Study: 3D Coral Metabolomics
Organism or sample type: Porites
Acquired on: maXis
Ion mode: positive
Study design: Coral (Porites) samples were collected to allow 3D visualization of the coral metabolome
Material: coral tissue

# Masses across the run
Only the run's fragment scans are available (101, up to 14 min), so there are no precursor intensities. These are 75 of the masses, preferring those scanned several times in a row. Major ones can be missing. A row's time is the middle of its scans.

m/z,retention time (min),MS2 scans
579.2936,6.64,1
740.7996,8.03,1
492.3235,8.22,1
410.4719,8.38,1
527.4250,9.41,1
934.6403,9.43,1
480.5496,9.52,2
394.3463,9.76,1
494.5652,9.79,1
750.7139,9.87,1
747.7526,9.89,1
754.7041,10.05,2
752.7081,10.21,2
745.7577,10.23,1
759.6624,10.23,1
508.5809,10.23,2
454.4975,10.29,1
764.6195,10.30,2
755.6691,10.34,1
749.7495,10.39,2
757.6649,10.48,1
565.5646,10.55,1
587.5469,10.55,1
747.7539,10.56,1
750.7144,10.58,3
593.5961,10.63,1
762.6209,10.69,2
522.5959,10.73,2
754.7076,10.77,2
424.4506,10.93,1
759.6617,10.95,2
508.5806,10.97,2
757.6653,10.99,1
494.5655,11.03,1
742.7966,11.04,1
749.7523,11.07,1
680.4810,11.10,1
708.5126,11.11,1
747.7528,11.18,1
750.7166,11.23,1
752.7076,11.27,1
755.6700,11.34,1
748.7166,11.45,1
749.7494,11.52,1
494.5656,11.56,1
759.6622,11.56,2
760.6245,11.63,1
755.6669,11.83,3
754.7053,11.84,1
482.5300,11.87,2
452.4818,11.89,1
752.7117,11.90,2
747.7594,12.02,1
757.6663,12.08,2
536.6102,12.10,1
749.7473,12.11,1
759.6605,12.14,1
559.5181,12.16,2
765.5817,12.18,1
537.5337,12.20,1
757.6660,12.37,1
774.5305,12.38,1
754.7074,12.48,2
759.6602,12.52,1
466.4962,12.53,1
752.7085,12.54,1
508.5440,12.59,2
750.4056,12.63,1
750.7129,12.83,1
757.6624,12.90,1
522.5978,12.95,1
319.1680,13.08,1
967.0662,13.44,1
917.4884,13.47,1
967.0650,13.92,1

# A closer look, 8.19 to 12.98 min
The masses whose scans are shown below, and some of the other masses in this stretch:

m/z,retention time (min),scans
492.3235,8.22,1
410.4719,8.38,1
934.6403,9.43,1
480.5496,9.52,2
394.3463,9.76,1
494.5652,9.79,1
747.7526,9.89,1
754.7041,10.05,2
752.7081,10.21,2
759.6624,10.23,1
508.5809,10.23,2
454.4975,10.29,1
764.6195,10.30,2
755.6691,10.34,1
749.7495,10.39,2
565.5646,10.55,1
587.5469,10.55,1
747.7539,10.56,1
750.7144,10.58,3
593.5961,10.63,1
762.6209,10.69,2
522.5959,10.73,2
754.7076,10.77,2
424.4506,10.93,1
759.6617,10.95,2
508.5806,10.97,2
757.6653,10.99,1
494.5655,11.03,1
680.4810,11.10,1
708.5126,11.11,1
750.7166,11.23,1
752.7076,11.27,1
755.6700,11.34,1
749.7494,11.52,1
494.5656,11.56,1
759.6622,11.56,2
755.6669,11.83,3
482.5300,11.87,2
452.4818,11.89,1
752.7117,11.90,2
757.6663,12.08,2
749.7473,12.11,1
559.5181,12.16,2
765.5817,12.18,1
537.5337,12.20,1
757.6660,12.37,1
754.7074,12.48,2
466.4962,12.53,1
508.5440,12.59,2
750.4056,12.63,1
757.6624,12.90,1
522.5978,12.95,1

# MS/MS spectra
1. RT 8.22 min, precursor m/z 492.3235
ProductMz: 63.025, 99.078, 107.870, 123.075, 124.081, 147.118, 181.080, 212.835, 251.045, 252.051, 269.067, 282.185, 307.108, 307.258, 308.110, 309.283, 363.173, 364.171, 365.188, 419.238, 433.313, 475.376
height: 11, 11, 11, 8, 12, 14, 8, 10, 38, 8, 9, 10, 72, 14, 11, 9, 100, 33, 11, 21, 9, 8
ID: Ion formula probably C30H42N3O3+. A better scan would help confirm this. Confidence 0.70.
Peak assignments:
m/z 123.075 C3H11N2O3+
m/z 147.118 C11H15+
m/z 282.185 C19H24NO+
m/z 307.108 C18H15N2O3+
m/z 363.173 C22H23N2O3+
m/z 365.188 C22H25N2O3+

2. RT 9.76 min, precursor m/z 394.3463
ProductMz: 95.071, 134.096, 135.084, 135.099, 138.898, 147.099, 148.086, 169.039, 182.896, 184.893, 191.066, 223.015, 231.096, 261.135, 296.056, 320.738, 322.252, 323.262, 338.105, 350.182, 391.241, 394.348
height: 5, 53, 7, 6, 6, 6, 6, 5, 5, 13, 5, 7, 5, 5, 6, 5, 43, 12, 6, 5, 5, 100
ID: Tentatively DODPA, CC(C)(C)CC(C)(C)c1ccc(Nc2ccc(C(C)(C)CC(C)(C)C)cc2)cc1 or a related isomer (C28H43N, [M+H]+). Confidence 0.58. Class: Benzene and substituted derivatives.
Peak assignments:
m/z 134.096 C9H12N+
m/z 322.252 C23H32N+ loss of C5H12
m/z 394.348 precursor
Possible structures for C28H43N [M+H]+ (probability):
DODPA, CC(C)(C)CC(C)(C)c1ccc(Nc2ccc(C(C)(C)CC(C)(C)C)cc2)cc1 0.31
none of these 0.69

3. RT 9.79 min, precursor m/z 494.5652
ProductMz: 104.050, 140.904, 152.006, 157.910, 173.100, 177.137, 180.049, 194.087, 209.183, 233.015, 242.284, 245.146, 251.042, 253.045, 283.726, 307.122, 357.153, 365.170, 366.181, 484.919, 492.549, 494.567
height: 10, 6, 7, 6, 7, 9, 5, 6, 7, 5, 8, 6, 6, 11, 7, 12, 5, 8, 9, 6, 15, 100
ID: Ion formula probably C34H72N+.

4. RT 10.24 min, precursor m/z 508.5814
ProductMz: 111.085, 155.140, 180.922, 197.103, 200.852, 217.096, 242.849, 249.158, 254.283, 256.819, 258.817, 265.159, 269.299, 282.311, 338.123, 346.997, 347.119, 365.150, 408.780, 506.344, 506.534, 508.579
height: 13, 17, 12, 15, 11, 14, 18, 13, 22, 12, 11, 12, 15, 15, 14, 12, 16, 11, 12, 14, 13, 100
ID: Ion formula probably C35H74N+. Much of the strong signal is not assigned to this ion.

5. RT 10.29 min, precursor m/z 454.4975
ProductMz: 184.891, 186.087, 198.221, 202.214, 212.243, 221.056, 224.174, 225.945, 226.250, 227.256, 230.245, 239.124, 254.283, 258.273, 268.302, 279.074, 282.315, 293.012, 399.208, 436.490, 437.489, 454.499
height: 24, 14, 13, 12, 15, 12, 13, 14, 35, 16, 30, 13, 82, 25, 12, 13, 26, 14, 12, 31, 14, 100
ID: Ion formula probably C30H64NO+. Much of the strong signal is not assigned to this ion.

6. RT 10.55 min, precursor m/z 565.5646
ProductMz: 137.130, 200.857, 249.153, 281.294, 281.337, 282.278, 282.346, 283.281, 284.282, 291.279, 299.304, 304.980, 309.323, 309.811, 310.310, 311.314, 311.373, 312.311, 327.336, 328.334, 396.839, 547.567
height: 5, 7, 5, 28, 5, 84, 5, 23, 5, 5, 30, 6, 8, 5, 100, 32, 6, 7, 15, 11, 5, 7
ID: Likely N-[2-(hexadecanoylamino)ethyl]octadecanamide, CCCCCCCCCCCCCCCCCC(=O)NCCNC(=O)CCCCCCCCCCCCCCC or a close isomer (C36H72N2O2, [M+H]+). Confidence 0.74. Class: Fatty Acyls.
Peak assignments:
m/z 281.294 C18H37N2+
m/z 282.278 C18H36NO+
m/z 291.279 C19H35N2+
m/z 299.304 C18H39N2O+
m/z 310.310 C20H40NO+
m/z 327.336 C20H43N2O+

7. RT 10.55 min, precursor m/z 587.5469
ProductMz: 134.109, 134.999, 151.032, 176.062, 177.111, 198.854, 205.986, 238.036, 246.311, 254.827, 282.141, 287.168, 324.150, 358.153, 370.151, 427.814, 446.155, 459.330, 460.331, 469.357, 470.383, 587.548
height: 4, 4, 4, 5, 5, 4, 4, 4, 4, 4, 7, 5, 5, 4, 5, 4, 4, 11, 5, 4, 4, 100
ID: Elutes with scan 6, and the two masses fit one molecule, C36H72N2O2, as [M+H]+ there and [M+Na]+ here. The ion is then C36H72N2NaO2+.

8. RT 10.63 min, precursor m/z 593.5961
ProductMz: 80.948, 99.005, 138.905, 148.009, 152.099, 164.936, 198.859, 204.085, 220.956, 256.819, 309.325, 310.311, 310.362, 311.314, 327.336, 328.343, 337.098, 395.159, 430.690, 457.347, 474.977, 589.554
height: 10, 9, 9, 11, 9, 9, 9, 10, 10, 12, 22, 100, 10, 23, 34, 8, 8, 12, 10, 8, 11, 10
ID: Ion C38H77N2O2+, likely [M+H]+ of C38H76N2O2; structure open. Confidence 0.75. Class: Fatty Acyls.
Peak assignments:
m/z 309.325 C20H41N2+
m/z 310.311 C20H40NO+
m/z 327.336 C20H43N2O+
Possible structures for C38H76N2O2 [M+H]+ (probability):
CCCCCCCCCCCCCCCCCC(=O)NCCNC(=O)CCCCCCCCCCCCCCCCC 0.44
CC(C)CCCCCCCCCCCCCCC(=O)NCCNC(=O)CCCCCCCCCCCCCCC(C)C 0.07
none of these 0.49

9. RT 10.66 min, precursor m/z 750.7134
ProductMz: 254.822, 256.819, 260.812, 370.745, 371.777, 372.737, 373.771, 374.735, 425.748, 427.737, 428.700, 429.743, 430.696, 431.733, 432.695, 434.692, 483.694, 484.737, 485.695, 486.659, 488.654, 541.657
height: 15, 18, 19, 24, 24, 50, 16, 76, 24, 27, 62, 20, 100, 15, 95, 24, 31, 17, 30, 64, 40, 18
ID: Ion formula probably C51H92NO2+. Much of the strong signal is not assigned to this ion.

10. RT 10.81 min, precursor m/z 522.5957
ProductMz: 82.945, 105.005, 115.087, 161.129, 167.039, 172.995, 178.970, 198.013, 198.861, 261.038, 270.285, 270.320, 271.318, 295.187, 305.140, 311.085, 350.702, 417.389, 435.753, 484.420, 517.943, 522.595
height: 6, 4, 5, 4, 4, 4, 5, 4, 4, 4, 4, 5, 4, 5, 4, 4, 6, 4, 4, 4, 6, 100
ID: Ion formula probably C36H76N+. A better scan would help confirm this.

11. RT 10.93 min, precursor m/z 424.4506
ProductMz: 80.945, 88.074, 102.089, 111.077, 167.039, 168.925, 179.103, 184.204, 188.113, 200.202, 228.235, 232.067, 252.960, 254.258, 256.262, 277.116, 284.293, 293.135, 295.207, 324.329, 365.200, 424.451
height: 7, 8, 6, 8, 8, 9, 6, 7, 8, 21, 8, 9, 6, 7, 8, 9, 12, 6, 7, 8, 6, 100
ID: Ion formula probably C28H58NO+.

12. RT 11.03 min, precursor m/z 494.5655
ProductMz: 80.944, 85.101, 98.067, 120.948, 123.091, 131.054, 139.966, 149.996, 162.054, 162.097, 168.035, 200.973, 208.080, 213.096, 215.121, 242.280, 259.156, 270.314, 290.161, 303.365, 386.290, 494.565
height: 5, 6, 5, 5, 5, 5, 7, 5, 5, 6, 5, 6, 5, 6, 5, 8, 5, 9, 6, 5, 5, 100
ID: Ion formula probably C34H72N+.

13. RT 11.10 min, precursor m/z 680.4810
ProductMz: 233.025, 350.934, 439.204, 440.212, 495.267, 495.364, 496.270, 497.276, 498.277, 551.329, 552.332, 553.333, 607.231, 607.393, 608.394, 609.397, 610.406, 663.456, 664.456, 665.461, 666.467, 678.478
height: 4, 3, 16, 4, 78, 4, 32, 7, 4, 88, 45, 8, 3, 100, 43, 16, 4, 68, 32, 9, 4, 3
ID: [M+NH4]+ of C42H63O4P, probably Tris(2,4-di-tert-butylphenyl)phosphate, CC(C)(C)c1ccc(OP(=O)(Oc2ccc(C(C)(C)C)cc2C(C)(C)C)Oc2ccc(C(C)(C)C)cc2C(C)(C)C)c(C(C)(C)C)c1. Confidence 0.82. Class: Organic phosphoric acids and derivatives.
Peak assignments:
m/z 439.204 C26H32O4P+
m/z 495.267 C30H40O4P+
m/z 551.329 C34H48O4P+
m/z 607.393 C38H56O4P+ loss of C4H11N
m/z 663.456 C42H64O4P+ loss of NH3
m/z 666.467 C41H65NO4P+ loss of CH2
Possible structures for C42H63O4P [M+NH4]+ (probability):
Tris(2,4-di-tert-butylphenyl)phosphate, CC(C)(C)c1ccc(OP(=O)(Oc2ccc(C(C)(C)C)cc2C(C)(C)C)Oc2ccc(C(C)(C)C)cc2C(C)(C)C)c(C(C)(C)C)c1 0.82
none of these 0.18

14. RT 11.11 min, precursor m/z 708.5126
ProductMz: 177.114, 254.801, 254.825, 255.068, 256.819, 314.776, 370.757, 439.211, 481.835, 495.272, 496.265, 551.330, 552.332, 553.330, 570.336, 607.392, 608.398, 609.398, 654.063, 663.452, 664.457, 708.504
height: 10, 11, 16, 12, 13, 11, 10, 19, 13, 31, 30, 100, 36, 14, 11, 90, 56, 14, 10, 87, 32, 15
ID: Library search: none. Formula candidates: C37H75NO9P+, score 0.13. Neutral losses: C2H7N to 663.452.

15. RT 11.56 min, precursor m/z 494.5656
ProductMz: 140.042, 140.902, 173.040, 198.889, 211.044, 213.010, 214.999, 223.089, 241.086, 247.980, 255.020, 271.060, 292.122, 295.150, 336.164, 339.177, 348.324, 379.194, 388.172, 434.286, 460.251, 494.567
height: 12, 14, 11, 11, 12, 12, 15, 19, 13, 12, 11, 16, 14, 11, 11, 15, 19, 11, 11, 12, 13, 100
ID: Ion formula probably C34H72N+. Much of the strong signal is not assigned to this ion.

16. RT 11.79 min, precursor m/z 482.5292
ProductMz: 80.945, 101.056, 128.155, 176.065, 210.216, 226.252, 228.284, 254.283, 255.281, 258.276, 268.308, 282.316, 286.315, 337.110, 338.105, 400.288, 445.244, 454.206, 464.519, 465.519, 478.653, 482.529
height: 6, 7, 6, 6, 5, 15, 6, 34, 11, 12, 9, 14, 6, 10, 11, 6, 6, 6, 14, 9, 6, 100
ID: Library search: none. Formula candidates: C32H68NO+, score 0.69. Top candidate: [M+H]+ of C32H67NO. Under C32H68NO+: fragment formulas: 464.519 C32H66N+, 282.316 C19H40N+, 254.283 C17H36N+, 226.252 C15H32N+. Neutral losses: H2O to 464.519.

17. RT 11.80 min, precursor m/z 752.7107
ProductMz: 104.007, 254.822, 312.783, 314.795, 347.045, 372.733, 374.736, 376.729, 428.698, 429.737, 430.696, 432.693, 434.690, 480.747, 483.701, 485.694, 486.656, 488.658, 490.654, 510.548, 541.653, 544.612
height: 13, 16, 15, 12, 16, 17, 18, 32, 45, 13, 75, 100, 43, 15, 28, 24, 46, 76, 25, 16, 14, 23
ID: Ion formula probably C47H94NO5+.

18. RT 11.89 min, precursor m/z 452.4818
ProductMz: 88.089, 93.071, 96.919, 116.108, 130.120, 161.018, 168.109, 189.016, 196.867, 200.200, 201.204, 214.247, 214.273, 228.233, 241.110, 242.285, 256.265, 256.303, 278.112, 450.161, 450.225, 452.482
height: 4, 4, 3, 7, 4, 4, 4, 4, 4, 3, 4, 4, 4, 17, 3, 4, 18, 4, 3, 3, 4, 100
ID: Ion formula probably C30H62NO+.

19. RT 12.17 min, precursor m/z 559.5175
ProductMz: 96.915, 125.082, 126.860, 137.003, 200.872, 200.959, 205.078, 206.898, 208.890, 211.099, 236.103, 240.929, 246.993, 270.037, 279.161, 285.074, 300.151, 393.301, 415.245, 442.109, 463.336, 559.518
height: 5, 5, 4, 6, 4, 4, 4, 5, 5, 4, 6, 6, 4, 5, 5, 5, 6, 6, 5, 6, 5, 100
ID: Ion formula probably C34H68N2NaO2+. This ion alone may not settle the call.

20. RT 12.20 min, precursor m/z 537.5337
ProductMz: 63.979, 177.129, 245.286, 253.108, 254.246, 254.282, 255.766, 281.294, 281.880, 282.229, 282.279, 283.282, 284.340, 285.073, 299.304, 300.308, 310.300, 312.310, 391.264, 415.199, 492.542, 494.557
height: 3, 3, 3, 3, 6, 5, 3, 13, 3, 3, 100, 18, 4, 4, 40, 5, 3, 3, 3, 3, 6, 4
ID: Tentatively N-[2-(hexadecanoylamino)ethyl]hexadecanamide, CCCCCCCCCCCCCCCC(=O)NCCNC(=O)CCCCCCCCCCCCCCC or a related isomer (C34H68N2O2, [M+H]+). Confidence 0.63. Class: Fatty Acyls.
Peak assignments:
m/z 254.246 C16H32NO+
m/z 281.294 C18H37N2+
m/z 282.279 C18H36NO+
m/z 299.304 C18H39N2O+

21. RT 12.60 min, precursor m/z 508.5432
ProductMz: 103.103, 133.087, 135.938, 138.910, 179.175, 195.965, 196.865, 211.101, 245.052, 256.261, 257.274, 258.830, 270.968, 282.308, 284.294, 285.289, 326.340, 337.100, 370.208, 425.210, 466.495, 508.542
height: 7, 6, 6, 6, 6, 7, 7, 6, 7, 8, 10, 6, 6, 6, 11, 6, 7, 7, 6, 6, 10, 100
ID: Ion formula probably C34H70NO+. A better scan would help confirm this.

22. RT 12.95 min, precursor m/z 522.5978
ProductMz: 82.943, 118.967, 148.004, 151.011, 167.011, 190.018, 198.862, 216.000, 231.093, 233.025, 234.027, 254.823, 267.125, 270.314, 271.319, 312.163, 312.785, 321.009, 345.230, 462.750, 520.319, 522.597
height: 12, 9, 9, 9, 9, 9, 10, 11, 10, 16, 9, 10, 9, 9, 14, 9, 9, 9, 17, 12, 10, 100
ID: Ion formula probably C36H76N+.

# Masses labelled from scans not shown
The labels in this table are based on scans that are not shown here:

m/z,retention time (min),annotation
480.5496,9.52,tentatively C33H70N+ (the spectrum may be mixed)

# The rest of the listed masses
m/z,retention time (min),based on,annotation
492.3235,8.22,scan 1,tentatively C30H42N3O3+
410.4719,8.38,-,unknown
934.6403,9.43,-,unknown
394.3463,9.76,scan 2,"tentatively DODPA or an isomer, C28H43N [M+H]+, usually a lab contaminant"
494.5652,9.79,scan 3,tentatively C34H72N+
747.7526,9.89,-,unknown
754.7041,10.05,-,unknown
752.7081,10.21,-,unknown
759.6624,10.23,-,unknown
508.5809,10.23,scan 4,tentatively C35H74N+ (the spectrum may be mixed)
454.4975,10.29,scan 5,tentatively C30H64NO+ (the spectrum may be mixed)
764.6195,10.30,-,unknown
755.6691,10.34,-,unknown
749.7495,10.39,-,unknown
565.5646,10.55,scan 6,"likely N-[2-(hexadecanoylamino)ethyl]octadecanamide or an isomer, C36H72N2O2 [M+H]+, usually a lab contaminant"
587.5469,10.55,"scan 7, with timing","probably [M+Na]+ of the molecule that gives 565.5646 (likely N-[2-(hexadecanoylamino)ethyl]octadecanamide or an isomer), usually a lab contaminant"
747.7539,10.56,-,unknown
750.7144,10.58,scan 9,tentatively C51H92NO2+ (the spectrum may be mixed)
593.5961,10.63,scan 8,probably C38H76N2O2 [M+H]+
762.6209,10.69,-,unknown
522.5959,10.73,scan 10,tentatively C36H76N+
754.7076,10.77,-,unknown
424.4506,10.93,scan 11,tentatively C28H58NO+
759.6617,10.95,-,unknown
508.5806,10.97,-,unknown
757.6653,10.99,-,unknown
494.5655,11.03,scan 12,tentatively C34H72N+
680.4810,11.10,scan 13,"likely Tris(2,4-di-tert-butylphenyl)phosphate, C42H63O4P [M+NH4]+, usually a lab contaminant"
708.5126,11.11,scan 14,unknown
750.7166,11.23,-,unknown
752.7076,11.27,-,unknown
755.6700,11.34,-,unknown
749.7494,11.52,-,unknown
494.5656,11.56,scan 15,tentatively C34H72N+ (the spectrum may be mixed)
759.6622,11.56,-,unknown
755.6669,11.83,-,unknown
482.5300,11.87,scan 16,unknown
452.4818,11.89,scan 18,tentatively C30H62NO+
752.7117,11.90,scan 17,tentatively C47H94NO5+
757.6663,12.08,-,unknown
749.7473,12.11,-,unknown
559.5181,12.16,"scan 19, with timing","probably [M+Na]+ of the molecule that gives 537.5337 (tentatively N-[2-(hexadecanoylamino)ethyl]hexadecanamide or an isomer), usually a lab contaminant"
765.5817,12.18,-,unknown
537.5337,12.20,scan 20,"tentatively N-[2-(hexadecanoylamino)ethyl]hexadecanamide or an isomer, C34H68N2O2 [M+H]+, usually a lab contaminant"
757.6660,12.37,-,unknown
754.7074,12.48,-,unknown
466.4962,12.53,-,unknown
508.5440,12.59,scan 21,tentatively C34H70NO+
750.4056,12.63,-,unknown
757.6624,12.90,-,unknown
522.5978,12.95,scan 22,tentatively C36H76N+

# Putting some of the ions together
- At 10.55 min, 2 masses probably come from one molecule, likely N-[2-(hexadecanoylamino)ethyl]octadecanamide or an isomer (C36H72N2O2), usually a lab contaminant: 565.5646 [M+H]+ and 587.5469 [M+Na]+.
- At 12.20 min, 2 masses probably come from one molecule, tentatively N-[2-(hexadecanoylamino)ethyl]hexadecanamide or an isomer (C34H68N2O2), usually a lab contaminant: 537.5337 [M+H]+ and 559.5181 [M+Na]+.